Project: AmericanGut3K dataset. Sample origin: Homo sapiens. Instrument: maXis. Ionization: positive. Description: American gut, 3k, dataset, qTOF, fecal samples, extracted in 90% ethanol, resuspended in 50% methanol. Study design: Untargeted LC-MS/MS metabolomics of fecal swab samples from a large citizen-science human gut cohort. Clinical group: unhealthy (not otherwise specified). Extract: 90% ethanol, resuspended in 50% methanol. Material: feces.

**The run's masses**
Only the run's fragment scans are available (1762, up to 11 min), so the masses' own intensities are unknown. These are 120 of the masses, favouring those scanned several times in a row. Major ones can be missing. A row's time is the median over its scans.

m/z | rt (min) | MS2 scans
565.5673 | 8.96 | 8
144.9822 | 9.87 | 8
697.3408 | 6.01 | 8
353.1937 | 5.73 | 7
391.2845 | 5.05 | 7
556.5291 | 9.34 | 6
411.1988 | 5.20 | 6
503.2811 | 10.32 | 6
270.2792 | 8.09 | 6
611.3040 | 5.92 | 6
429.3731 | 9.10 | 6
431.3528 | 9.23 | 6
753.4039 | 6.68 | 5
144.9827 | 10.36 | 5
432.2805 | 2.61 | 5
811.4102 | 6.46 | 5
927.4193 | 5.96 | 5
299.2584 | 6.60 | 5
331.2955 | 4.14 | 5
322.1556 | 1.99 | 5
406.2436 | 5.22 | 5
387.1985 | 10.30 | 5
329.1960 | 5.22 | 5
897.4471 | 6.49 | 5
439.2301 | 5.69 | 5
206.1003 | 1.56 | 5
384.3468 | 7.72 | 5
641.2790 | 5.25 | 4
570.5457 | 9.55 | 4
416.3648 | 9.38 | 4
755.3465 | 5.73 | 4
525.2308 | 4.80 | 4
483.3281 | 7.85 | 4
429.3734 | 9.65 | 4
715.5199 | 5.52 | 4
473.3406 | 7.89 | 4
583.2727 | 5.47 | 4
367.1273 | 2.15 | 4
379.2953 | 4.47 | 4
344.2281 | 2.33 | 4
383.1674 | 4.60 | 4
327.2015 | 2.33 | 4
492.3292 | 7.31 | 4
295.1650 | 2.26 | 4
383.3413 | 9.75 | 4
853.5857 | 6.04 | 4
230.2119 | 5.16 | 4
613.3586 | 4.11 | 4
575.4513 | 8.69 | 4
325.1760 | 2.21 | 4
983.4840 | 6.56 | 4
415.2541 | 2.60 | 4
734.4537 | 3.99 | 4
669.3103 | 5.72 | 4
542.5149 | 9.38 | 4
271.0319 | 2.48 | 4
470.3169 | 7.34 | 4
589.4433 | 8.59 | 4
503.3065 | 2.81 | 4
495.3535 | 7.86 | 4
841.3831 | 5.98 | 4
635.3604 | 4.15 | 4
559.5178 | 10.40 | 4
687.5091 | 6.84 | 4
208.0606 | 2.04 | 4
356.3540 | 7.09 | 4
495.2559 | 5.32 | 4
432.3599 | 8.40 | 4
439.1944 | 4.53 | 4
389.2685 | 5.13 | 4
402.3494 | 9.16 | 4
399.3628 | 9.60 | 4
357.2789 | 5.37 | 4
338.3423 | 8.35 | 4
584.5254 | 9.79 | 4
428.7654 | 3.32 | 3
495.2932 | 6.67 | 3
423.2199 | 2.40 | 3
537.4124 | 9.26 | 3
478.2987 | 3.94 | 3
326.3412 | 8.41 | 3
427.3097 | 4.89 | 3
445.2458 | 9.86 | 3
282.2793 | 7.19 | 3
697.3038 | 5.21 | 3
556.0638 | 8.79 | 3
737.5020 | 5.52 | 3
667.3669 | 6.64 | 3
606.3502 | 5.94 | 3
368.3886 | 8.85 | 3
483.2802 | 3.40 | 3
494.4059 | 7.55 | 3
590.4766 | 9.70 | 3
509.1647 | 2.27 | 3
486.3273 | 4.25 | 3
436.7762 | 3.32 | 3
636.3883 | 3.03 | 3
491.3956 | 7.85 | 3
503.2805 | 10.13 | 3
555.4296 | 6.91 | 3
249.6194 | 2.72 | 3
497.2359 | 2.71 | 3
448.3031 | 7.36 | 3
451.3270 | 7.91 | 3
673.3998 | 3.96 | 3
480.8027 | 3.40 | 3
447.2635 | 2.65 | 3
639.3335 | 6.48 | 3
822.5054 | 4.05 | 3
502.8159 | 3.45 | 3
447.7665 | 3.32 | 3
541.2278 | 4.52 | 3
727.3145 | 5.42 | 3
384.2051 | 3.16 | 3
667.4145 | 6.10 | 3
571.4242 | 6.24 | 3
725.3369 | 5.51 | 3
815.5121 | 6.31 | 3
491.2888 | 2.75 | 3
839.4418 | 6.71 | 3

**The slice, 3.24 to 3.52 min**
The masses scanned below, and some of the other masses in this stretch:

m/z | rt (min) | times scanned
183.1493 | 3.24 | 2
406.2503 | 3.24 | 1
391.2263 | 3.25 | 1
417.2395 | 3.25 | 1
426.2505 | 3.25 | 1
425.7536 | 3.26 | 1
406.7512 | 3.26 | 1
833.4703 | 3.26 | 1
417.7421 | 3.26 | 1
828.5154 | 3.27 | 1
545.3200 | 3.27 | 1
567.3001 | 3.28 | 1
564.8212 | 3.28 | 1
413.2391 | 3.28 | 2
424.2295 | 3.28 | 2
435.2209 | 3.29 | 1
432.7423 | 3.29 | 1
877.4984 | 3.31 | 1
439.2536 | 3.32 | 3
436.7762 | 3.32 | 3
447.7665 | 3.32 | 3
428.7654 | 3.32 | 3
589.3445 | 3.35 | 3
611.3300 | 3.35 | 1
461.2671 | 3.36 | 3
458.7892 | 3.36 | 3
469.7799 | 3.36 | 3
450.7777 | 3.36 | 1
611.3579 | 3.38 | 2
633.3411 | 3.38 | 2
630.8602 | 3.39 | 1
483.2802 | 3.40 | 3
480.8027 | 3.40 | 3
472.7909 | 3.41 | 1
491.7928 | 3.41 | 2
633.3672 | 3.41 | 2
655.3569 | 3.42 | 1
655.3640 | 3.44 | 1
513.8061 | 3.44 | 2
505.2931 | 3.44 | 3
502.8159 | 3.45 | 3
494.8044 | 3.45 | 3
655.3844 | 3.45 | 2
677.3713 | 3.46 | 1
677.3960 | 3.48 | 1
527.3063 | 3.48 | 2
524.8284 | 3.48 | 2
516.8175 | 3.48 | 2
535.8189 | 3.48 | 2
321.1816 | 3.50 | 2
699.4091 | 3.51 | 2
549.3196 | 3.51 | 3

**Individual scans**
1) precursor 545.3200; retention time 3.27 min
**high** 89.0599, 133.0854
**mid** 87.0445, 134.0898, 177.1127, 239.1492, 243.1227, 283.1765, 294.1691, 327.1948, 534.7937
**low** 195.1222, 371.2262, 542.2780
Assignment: Likely formula C24H48O13 ([M+H]+, ion C24H49O13+). A better scan would help confirm this. Confidence 0.74.
Peak assignments: 87.0445 C4H7O2+; 89.0599 C4H9O2+; 177.1127 C8H17O4+; 195.1222 C8H19O5+; 239.1492 C10H23O6+; 243.1227 C12H19O5+; 371.2262 C16H35O9+ (loss of C8H14O4)
Ranked candidates for C24H48O13 [M+H]+: CC(=O)OCCOCCOCCOCCOCCOCCOCCOCCOCCOCCOCCO (in silico), p=0.14; none of these, p=0.86

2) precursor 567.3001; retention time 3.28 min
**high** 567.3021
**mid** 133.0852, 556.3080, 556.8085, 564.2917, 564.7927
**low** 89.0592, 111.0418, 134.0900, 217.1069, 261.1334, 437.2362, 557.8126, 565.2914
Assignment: Appears at about the same time as scan 1, and together they fit one molecule, C24H48O13, as [M+H]+ there and [M+Na]+ here. Without that clue: Fragments with one fitting formula: 89.0592 C4H9O2+.

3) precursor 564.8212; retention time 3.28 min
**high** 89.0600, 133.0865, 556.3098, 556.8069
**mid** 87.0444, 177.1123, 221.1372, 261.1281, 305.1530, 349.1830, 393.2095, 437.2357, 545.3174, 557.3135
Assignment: Fragments with one fitting formula: 89.0600 C4H9O2+, 87.0444 C4H7O2+.

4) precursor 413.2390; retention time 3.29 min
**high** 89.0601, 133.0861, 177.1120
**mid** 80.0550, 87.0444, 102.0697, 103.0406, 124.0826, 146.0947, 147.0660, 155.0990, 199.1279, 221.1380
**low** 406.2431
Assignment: Likely magnesium adduct ion: MgC15H39N3O6S+. Confidence 0.61.

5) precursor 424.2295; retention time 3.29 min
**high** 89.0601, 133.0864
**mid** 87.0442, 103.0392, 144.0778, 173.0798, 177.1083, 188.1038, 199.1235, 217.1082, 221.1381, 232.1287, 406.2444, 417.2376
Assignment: Fragments with one fitting formula: 103.0392 C4H7O3+, 89.0601 C4H9O2+, 87.0442 C4H7O2+.

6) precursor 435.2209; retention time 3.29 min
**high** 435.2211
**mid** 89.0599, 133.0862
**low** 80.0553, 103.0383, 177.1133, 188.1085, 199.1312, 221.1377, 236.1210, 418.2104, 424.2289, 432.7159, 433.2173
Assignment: Fragments with one fitting formula: 103.0383 C4H7O3+, 89.0599 C4H9O2+.

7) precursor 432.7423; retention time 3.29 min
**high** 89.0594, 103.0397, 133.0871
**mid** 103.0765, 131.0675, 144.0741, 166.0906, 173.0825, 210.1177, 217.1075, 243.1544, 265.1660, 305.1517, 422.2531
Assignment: Fragments with one fitting formula: 103.0397 C4H7O3+, 89.0594 C4H9O2+.

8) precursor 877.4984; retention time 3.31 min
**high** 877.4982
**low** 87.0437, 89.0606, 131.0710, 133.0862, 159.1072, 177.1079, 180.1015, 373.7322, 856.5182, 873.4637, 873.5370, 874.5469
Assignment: Tentative composition C38H78NaO20+. Another ion of the same compound would help confirm this.

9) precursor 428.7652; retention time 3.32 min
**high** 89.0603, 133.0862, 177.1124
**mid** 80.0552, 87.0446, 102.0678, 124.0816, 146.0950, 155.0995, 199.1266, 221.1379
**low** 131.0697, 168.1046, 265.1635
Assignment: Fragments with one fitting formula: 89.0603 C4H9O2+, 87.0446 C4H7O2+.

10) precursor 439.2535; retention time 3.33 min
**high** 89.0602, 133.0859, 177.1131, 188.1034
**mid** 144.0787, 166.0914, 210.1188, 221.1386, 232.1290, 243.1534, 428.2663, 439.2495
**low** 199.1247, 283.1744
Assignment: Tentative composition C20H39O10+. A better scan would help confirm this. Confidence 0.76.
Peak assignments: 89.0602 C4H9O2+; 221.1386 C10H21O5+; 283.1744 C12H27O7+ (loss of C8H12O3); 439.2495 C20H39O10+ (precursor)

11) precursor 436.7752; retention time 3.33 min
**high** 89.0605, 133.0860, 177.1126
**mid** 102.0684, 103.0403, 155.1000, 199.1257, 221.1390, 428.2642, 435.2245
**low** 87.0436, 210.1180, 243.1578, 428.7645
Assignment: Fragments with one fitting formula: 89.0605 C4H9O2+, 87.0436 C4H7O2+.

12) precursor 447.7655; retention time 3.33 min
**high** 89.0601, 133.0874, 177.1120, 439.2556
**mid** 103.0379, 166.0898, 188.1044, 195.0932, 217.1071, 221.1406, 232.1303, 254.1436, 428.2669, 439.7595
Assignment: Fragments with one fitting formula: 103.0379 C4H7O3+, 89.0601 C4H9O2+.

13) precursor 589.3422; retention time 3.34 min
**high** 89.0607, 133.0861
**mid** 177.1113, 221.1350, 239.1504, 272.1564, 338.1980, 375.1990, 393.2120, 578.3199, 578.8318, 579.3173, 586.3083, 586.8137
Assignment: Composition C26H53O14+; not identified further. A better scan would help confirm this.

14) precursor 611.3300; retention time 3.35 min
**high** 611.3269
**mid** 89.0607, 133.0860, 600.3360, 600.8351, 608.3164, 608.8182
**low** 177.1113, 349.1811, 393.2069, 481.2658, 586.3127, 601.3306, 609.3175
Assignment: No annotation.

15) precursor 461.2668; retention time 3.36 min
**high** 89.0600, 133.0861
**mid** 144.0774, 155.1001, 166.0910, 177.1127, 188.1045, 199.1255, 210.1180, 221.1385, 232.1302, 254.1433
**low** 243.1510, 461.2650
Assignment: Fragments with one fitting formula: 89.0600 C4H9O2+.

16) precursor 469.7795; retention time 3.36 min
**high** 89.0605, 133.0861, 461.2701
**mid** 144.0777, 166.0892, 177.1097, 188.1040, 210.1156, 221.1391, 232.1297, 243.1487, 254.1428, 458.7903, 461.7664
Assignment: Fragments with one fitting formula: 89.0605 C4H9O2+.

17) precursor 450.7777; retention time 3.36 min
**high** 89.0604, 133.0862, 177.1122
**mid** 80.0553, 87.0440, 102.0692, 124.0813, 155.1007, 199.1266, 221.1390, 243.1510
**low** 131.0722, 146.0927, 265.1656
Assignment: Fragments with one fitting formula: 89.0604 C4H9O2+, 87.0440 C4H7O2+.

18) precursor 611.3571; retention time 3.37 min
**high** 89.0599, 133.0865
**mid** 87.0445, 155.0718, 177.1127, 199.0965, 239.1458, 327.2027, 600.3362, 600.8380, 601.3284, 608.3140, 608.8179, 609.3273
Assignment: Tentative composition C34H52NaO8+. A better scan would help confirm this. Confidence 0.64.
Peak assignments: 87.0445 C4H7O2+; 199.0965 C10H15O4+; 327.2027 C14H31O8+

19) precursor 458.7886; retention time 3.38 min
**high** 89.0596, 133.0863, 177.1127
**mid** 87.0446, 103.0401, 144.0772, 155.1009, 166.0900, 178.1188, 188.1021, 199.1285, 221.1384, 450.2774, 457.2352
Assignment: Fragments with one fitting formula: 89.0596 C4H9O2+, 87.0446 C4H7O2+.

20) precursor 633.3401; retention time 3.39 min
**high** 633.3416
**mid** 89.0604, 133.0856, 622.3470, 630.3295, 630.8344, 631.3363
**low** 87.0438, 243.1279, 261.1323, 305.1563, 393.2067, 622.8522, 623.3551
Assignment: Fragments with one fitting formula: 89.0604 C4H9O2+, 87.0438 C4H7O2+.

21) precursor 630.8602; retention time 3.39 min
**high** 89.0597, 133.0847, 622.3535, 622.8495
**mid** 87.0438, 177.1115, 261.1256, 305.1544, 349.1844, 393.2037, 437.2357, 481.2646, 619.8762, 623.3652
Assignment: Fragments with one fitting formula: 89.0597 C4H9O2+, 87.0438 C4H7O2+.

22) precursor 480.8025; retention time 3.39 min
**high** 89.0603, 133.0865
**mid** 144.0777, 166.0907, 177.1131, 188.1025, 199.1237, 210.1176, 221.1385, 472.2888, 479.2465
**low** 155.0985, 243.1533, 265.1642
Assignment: Fragments with one fitting formula: 89.0603 C4H9O2+.

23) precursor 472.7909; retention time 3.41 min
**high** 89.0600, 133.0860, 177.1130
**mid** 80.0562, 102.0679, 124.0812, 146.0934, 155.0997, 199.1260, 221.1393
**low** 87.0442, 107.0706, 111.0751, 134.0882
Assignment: Fragments with one fitting formula: 107.0706 C4H11O3+, 89.0600 C4H9O2+, 87.0442 C4H7O2+.

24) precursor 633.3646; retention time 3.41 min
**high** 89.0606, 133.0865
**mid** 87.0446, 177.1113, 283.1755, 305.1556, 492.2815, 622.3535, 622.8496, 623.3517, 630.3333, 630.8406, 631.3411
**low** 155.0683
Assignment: Tentative composition C28H57O15+. A better scan would help confirm this.

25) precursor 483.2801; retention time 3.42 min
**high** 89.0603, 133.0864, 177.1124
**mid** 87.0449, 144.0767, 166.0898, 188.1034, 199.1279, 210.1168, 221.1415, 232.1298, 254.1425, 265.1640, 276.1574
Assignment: Tentative composition C22H43O11+. Another ion of the same compound would help confirm this. Confidence 0.57.
Peak assignments: 87.0449 C4H7O2+; 89.0603 C4H9O2+; 177.1124 C8H17O4+; 265.1640 C12H25O6+

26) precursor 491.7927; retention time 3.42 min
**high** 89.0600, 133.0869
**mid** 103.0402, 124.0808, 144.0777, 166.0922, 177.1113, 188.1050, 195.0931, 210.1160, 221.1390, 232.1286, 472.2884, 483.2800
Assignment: Fragments with one fitting formula: 89.0600 C4H9O2+.

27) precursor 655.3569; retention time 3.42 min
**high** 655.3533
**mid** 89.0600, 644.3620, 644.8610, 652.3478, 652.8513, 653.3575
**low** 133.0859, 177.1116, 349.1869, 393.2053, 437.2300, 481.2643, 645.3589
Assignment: Fragments with one fitting formula: 89.0600 C4H9O2+.

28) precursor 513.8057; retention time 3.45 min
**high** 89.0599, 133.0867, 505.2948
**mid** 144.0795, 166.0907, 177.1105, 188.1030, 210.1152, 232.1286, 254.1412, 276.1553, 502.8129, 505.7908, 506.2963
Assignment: Fragments with one fitting formula: 89.0599 C4H9O2+.

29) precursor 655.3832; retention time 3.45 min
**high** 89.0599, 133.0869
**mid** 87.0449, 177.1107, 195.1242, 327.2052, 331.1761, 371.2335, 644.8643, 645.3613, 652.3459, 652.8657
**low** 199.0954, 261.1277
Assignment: Fragments with one fitting formula: 89.0599 C4H9O2+, 87.0449 C4H7O2+.

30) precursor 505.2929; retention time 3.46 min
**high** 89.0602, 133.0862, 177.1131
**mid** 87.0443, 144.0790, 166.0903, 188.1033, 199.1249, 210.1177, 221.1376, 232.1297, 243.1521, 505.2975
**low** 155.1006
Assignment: Fragments with one fitting formula: 89.0602 C4H9O2+, 87.0443 C4H7O2+.

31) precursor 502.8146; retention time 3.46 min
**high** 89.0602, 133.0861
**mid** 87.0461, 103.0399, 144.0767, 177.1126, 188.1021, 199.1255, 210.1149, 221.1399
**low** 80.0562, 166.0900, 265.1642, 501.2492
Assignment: Fragments with one fitting formula: 89.0602 C4H9O2+.

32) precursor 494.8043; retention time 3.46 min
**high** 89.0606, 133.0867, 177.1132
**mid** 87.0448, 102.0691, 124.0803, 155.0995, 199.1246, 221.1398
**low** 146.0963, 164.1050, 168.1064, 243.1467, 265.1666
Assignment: Fragments with one fitting formula: 146.0963 C10H12N+, 87.0448 C4H7O2+.

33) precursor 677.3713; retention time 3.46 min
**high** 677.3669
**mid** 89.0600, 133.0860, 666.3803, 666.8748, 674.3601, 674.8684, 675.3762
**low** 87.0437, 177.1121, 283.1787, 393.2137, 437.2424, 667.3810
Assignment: Tentative composition C31H58NaO14+. Another ion of the same compound would help confirm this.

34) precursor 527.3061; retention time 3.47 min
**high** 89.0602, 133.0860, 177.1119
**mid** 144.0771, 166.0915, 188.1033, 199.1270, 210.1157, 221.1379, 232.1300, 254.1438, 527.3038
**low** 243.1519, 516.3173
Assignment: Tentative composition C24H47O12+. A better scan would help confirm this. Confidence 0.72.
Peak assignments: 89.0602 C4H9O2+; 177.1119 C8H17O4+; 221.1379 C10H21O5+; 527.3038 C24H47O12+ (precursor)

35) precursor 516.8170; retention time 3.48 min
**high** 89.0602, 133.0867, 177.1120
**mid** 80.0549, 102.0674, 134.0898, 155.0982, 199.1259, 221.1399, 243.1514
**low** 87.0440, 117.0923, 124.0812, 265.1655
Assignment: Fragments with one fitting formula: 89.0602 C4H9O2+, 87.0440 C4H7O2+.

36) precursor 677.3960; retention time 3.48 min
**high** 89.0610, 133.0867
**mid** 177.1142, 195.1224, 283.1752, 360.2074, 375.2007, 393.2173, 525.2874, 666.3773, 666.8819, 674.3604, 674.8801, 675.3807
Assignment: Tentative composition C30H61O16+. A better scan would help confirm this.

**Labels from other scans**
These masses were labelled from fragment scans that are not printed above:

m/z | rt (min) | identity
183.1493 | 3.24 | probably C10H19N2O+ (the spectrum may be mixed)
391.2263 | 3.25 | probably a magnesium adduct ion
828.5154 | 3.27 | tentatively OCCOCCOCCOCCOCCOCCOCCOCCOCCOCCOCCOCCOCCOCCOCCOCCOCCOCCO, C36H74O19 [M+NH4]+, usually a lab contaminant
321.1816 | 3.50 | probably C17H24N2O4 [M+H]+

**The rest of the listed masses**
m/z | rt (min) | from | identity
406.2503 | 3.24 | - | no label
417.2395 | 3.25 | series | probably a PEG-type polymer or detergent, one of a series 44.026 Da apart in neutral mass
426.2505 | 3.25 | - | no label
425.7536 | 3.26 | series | probably a PEG-type polymer or detergent, one of a series 44.026 Da apart in neutral mass
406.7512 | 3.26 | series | probably a PEG-type polymer or detergent, one of a series 44.026 Da apart in neutral mass
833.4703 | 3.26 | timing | probably [M+Na]+ of the molecule that gives 828.5154 (C36H74O19), usually a lab contaminant
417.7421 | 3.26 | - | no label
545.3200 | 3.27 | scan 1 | probably C24H48O13 [M+H]+, in a PEG-type series, so probably a contaminant
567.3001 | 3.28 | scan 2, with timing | probably [M+Na]+ of the molecule that gives 545.3200 (C24H48O13), in a PEG-type series, so probably a contaminant
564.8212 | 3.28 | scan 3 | no label
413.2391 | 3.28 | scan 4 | probably a magnesium adduct ion
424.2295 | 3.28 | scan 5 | no label
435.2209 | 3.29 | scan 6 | no label
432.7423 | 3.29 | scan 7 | no label
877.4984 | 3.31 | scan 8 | tentatively C38H78NaO20+
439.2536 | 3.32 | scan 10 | tentatively C20H39O10+, in a PEG-type series, so probably a contaminant
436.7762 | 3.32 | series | probably a PEG-type polymer or detergent, one of a series 44.026 Da apart in neutral mass
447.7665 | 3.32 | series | probably a PEG-type polymer or detergent, one of a series 44.026 Da apart in neutral mass
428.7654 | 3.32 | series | probably a PEG-type polymer or detergent, one of a series 44.026 Da apart in neutral mass
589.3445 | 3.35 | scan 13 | probably C26H53O14+, in a PEG-type series, so probably a contaminant
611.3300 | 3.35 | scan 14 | no label
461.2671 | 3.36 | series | probably a PEG-type polymer or detergent, one of a series 44.026 Da apart in neutral mass
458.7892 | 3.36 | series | probably a PEG-type polymer or detergent, one of a series 44.026 Da apart in neutral mass
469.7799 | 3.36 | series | probably a PEG-type polymer or detergent, one of a series 44.026 Da apart in neutral mass
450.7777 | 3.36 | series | probably a PEG-type polymer or detergent, one of a series 44.026 Da apart in neutral mass
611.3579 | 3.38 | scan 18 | tentatively C34H52NaO8+, in a PEG-type series, so probably a contaminant
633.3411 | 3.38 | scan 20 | no label
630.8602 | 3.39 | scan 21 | no label
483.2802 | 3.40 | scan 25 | tentatively C22H43O11+, in a PEG-type series, so probably a contaminant
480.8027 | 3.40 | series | probably a PEG-type polymer or detergent, one of a series 44.026 Da apart in neutral mass
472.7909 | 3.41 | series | probably a PEG-type polymer or detergent, one of a series 44.026 Da apart in neutral mass
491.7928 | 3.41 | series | probably a PEG-type polymer or detergent, one of a series 44.026 Da apart in neutral mass
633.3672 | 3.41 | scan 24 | tentatively C28H57O15+, in a PEG-type series, so probably a contaminant
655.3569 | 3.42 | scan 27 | no label
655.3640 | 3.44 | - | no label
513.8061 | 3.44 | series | probably a PEG-type polymer or detergent, one of a series 44.026 Da apart in neutral mass
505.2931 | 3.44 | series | probably a PEG-type polymer or detergent, one of a series 44.026 Da apart in neutral mass
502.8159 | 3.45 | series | probably a PEG-type polymer or detergent, one of a series 44.026 Da apart in neutral mass
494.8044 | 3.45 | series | probably a PEG-type polymer or detergent, one of a series 44.026 Da apart in neutral mass
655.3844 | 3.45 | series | probably a PEG-type polymer or detergent, one of a series 44.026 Da apart in neutral mass
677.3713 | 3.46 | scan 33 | tentatively C31H58NaO14+
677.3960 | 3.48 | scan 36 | tentatively C30H61O16+, in a PEG-type series, so probably a contaminant
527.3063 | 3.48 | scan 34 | tentatively C24H47O12+, in a PEG-type series, so probably a contaminant
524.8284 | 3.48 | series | probably a PEG-type polymer or detergent, one of a series 44.026 Da apart in neutral mass
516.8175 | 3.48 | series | probably a PEG-type polymer or detergent, one of a series 44.026 Da apart in neutral mass
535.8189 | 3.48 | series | probably a PEG-type polymer or detergent, one of a series 44.026 Da apart in neutral mass
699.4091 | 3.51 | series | probably a PEG-type polymer or detergent, one of a series 44.026 Da apart in neutral mass
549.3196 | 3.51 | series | probably a PEG-type polymer or detergent, one of a series 44.026 Da apart in neutral mass

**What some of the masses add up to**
- At 3.27 min, 2 masses probably come from one molecule, tentatively OCCOCCOCCOCCOCCOCCOCCOCCOCCOCCOCCOCCOCCOCCOCCOCCOCCOCCO (C36H74O19), usually a lab contaminant: 828.5154 [M+NH4]+ and 833.4703 [M+Na]+.
- At 3.27 min, 2 masses probably come from one molecule, C24H48O13, in a PEG-type series, so probably a contaminant: 545.3200 [M+H]+ and 567.3001 [M+Na]+.